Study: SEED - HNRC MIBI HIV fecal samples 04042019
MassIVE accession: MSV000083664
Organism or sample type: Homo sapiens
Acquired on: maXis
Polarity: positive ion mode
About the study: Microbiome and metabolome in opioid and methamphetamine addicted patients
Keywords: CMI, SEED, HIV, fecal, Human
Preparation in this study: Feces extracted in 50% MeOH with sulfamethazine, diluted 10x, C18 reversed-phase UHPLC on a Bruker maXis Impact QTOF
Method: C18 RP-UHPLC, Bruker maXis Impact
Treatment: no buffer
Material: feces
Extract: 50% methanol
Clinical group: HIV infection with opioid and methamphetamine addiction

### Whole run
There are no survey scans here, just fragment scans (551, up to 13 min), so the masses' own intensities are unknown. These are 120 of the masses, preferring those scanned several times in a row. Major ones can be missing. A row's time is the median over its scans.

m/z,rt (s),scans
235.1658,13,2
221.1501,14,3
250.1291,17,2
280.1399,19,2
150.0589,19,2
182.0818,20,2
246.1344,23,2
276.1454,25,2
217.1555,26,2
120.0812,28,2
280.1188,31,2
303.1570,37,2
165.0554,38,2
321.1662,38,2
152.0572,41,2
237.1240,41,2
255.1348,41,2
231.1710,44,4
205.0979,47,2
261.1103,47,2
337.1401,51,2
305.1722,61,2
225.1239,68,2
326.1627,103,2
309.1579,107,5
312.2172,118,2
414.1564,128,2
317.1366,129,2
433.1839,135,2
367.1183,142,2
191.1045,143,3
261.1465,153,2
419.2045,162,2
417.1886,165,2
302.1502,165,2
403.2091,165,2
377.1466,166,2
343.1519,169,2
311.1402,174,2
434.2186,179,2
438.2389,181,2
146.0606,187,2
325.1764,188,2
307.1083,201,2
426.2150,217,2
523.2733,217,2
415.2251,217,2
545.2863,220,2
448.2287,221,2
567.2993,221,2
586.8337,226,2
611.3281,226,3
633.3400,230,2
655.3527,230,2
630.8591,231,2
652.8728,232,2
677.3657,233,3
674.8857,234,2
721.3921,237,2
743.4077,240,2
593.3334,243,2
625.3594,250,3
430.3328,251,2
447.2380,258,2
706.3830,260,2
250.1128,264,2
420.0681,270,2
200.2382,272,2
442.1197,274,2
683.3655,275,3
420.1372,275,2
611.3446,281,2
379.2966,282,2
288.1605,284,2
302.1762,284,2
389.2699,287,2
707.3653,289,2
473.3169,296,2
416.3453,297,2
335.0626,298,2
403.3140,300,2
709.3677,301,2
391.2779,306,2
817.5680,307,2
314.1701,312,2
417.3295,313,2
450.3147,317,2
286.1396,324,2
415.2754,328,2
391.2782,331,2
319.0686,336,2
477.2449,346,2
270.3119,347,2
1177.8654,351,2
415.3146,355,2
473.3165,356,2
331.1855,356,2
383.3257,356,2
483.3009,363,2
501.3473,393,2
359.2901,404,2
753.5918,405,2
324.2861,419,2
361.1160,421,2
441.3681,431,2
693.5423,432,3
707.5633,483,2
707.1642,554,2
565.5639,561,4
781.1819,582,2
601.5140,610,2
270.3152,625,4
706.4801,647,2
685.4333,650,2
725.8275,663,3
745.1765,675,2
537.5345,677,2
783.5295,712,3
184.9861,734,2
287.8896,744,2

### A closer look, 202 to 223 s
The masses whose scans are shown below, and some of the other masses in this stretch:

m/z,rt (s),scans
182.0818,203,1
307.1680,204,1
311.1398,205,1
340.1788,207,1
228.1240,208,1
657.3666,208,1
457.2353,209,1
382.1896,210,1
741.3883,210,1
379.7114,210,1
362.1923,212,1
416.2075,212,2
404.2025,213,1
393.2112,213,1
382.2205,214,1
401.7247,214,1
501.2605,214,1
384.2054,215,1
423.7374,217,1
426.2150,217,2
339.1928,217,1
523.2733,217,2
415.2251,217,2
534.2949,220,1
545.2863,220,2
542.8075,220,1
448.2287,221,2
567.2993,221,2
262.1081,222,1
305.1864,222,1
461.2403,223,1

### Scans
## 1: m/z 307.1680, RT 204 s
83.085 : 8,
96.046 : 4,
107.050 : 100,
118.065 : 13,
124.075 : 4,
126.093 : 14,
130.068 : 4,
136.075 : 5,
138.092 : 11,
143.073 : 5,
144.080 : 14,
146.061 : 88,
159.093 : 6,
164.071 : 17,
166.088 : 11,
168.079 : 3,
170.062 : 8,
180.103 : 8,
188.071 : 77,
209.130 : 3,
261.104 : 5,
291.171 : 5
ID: Composition C19H24NaO2+; not identified further. This ion alone may not settle the call. Much of the strong signal is not assigned to this ion.

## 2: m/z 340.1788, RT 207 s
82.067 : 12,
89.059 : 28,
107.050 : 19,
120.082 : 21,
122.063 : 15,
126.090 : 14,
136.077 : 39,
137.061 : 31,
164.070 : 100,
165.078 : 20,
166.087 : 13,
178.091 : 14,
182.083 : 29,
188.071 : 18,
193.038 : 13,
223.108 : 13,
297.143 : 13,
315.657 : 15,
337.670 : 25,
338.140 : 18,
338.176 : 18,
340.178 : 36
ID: Ion formula probably C14H30NO6S+. A better scan would help confirm this.

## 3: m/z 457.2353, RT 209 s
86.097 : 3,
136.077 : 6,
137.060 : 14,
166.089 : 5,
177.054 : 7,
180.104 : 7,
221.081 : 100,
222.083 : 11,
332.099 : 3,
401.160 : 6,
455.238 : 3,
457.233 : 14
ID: Ion formula probably C25H33N2O6+.
Chance of each structure for C25H32N2O6 [M+H]+:
COc1cc(C=CC(=O)N2CCN(CC(O)COc3ccccc3)CC2)cc(OC)c1OC 0.40
not listed 0.60

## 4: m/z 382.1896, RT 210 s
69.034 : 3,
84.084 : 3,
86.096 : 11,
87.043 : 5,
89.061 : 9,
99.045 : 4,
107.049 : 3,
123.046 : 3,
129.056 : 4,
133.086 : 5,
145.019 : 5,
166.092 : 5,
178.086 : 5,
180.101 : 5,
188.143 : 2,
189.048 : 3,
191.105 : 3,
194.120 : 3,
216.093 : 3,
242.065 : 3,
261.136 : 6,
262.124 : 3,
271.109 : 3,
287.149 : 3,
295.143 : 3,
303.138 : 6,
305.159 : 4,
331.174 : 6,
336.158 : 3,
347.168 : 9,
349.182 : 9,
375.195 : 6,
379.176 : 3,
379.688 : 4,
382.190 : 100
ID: By mass alone: 133.086 C6H13O3+, 99.045 C5H7O2+, 69.034 C4H5O+. Commonly read as 133.086 (polyethylene glycol unit), though other structures fit.

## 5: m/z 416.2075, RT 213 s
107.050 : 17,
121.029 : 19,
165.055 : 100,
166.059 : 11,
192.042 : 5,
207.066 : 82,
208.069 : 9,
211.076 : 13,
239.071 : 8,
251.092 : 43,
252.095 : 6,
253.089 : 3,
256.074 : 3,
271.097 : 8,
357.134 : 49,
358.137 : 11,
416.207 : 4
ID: Precursor loses C3H9N to 357.134. Ion formula probably C23H30NO6+.

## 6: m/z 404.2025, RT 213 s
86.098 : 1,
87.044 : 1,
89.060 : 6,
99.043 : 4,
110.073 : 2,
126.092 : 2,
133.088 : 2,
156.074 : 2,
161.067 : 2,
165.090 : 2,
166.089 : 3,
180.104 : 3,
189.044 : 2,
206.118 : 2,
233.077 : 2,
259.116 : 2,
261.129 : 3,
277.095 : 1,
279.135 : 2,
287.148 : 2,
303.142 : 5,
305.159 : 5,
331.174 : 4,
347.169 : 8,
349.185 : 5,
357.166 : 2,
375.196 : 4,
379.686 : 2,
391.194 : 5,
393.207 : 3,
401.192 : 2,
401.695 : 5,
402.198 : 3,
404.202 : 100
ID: By mass alone: 126.092 C7H12NO+, 89.060 C4H9O2+. Commonly read as 89.060 (polyethylene glycol unit), though other structures fit.

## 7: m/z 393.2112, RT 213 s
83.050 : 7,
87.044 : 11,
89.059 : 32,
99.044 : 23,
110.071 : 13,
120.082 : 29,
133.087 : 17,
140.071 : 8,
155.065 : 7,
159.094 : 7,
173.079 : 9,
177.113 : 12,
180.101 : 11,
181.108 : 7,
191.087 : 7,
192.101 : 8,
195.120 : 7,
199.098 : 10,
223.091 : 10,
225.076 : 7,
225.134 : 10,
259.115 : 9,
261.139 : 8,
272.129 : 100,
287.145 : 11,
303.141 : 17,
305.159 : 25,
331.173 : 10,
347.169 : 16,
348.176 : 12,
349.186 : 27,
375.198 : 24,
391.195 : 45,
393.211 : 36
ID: Precursor loses C2H6O to 347.169. By mass alone: 140.071 C7H10NO2+, 87.044 C4H7O2+, 83.050 C5H7O+.

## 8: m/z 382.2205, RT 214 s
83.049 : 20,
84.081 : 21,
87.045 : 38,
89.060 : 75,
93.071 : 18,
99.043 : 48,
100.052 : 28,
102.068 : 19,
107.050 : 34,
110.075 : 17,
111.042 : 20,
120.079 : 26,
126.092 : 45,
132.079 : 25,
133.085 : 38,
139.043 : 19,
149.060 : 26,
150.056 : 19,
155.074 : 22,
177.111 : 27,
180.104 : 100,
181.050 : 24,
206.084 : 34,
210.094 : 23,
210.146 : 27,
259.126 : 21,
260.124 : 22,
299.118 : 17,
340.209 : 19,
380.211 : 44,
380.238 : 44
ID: Precursor loses C2H2O to 340.209. By mass alone: 89.060 C4H9O2+, 83.049 C5H7O+. Commonly read as 89.060 (polyethylene glycol unit), though other structures fit.

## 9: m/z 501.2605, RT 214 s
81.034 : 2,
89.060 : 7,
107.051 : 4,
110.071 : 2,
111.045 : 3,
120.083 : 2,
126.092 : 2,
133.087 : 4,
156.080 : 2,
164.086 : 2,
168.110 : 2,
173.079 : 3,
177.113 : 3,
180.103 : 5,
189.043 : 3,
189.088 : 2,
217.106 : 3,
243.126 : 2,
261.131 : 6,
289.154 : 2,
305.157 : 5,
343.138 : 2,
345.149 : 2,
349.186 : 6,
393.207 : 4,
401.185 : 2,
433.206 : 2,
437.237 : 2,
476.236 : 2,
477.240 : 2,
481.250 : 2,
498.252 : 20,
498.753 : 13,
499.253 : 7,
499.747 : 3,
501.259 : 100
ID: By mass alone: 133.087 C6H13O3+, 126.092 C7H12NO+, 89.060 C4H9O2+. Commonly read as 133.087 (polyethylene glycol unit), 89.060 (polyethylene glycol unit), though other structures fit.

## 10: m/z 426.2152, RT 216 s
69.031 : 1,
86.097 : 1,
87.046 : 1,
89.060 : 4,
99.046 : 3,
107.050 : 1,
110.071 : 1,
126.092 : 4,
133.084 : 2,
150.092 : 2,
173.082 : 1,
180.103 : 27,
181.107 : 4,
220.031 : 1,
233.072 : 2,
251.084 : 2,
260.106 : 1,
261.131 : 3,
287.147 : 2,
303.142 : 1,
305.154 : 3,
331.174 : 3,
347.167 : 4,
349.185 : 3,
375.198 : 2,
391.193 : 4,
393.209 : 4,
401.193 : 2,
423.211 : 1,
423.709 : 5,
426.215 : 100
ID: Ion formula probably C22H28N5O4+. A better scan would help confirm this.

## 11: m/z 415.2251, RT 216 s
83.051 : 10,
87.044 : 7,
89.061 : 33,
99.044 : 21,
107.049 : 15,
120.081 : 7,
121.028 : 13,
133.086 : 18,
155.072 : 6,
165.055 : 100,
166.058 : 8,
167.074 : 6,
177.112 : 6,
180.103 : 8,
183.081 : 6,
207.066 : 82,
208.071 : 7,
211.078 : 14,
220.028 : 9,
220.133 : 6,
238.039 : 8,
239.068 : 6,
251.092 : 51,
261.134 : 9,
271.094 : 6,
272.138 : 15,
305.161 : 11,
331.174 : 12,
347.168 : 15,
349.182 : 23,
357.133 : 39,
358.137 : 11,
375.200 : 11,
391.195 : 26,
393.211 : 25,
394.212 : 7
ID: Ion formula probably C23H31N2O5+. A better scan would help confirm this.
Chance of each structure for C23H30N2O5 [M+H]+:
COc1cc(CCC(=O)NCCCCNC(=O)CCc2ccc(O)cc2)ccc1O (in silico) 0.11
not listed 0.89

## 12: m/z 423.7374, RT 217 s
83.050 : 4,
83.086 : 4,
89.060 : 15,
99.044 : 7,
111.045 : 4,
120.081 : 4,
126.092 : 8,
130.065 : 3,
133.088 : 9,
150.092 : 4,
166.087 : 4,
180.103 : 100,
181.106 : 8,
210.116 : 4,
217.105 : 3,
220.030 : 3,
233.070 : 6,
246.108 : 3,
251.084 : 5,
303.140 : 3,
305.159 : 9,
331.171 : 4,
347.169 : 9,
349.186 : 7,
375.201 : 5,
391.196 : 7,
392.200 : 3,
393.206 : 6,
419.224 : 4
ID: By mass alone: 126.092 C7H12NO+, 99.044 C5H7O2+, 89.060 C4H9O2+.

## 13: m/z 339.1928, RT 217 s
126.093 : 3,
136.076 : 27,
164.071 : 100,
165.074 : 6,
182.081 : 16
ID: Ion formula probably C17H27N2O5+. This ion alone may not settle the call.

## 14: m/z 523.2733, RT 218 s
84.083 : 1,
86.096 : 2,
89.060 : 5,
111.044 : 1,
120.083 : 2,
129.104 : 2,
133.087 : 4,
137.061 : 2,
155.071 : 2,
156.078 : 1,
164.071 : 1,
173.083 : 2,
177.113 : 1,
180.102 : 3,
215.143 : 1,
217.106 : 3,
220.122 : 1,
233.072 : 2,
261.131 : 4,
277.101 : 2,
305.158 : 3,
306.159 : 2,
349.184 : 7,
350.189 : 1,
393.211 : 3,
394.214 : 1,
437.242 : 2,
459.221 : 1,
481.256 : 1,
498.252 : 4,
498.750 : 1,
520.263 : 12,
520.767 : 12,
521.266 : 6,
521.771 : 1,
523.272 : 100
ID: By mass alone: 173.083 C9H9N4+, 155.071 C8H11O3+, 89.060 C4H9O2+. Commonly read as 89.060 (polyethylene glycol unit), though other structures fit.

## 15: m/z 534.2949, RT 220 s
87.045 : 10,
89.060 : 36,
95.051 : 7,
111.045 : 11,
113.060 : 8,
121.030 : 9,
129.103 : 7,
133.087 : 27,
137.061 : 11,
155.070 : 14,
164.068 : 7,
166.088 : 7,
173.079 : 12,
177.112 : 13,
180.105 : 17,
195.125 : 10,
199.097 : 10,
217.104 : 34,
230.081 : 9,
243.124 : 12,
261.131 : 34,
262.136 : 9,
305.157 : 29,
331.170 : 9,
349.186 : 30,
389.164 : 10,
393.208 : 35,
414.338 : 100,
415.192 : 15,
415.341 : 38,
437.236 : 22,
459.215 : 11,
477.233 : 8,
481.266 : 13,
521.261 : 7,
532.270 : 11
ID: By mass alone: 137.061 C8H9O2+, 133.087 C6H13O3+, 129.103 C6H13N2O+, 113.060 C6H9O2+, 89.060 C4H9O2+. Commonly read as 133.087 (polyethylene glycol unit), 89.060 (polyethylene glycol unit), though other structures fit.

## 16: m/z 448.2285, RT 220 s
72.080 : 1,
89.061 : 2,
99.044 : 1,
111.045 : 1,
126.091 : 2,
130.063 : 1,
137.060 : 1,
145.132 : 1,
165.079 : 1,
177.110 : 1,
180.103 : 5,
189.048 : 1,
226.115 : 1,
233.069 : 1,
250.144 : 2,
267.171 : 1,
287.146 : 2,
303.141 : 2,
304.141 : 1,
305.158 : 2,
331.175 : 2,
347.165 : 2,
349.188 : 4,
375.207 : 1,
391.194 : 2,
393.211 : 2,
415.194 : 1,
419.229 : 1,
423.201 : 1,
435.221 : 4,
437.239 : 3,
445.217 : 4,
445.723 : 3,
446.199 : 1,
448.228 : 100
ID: By mass alone: 137.060 C8H9O2+, 111.045 C6H7O2+, 99.044 C5H7O2+.

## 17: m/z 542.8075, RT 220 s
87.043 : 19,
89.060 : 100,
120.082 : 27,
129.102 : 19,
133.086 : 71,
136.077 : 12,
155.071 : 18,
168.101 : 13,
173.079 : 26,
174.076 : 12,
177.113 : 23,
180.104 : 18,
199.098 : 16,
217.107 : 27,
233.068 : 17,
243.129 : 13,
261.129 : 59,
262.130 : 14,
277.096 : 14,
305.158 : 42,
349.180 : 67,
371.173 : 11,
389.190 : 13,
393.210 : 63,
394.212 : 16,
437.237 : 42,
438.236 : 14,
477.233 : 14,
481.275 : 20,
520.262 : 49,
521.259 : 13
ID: By mass alone: 155.071 C8H11O3+, 133.086 C6H13O3+, 129.102 C6H13N2O+, 120.082 C8H10N+, 89.060 C4H9O2+. Commonly read as 133.086 (polyethylene glycol unit), 120.082 (phenylalanine immonium), 89.060 (polyethylene glycol unit), though other structures fit.

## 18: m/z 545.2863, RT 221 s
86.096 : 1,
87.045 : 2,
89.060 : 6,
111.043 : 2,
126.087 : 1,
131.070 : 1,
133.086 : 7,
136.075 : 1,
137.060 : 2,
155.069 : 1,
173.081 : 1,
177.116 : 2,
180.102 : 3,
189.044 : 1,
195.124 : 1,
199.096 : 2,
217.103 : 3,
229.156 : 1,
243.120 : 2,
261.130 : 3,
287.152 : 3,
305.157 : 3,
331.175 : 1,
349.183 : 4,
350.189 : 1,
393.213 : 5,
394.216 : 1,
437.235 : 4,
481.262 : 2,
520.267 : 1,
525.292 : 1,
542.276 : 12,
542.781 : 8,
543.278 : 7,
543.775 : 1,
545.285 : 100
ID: By mass alone: 133.086 C6H13O3+, 89.060 C4H9O2+, 87.045 C4H7O2+. Commonly read as 133.086 (polyethylene glycol unit), 89.060 (polyethylene glycol unit), though other structures fit.

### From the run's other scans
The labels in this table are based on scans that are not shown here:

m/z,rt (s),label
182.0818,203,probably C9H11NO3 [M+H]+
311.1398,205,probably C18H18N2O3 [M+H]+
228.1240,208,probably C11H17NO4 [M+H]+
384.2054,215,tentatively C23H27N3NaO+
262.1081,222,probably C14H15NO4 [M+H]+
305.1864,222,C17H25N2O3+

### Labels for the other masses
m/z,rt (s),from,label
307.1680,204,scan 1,probably C19H24NaO2+ (the spectrum may be mixed)
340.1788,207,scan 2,tentatively C14H30NO6S+
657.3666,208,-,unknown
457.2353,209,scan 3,tentatively C25H33N2O6+
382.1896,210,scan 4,unknown
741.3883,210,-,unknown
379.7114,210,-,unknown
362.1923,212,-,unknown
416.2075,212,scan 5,tentatively C23H30NO6+
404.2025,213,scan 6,unknown
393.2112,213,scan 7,unknown
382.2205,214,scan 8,unknown
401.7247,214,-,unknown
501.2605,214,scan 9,unknown
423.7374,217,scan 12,unknown
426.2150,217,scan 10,tentatively C22H28N5O4+
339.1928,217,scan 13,tentatively C17H27N2O5+
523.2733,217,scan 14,unknown
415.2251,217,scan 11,tentatively C23H31N2O5+
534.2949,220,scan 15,unknown
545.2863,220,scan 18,unknown
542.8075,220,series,"probably an ethoxylated polymer, in a series 44.026 Da apart in neutral mass"
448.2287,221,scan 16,unknown
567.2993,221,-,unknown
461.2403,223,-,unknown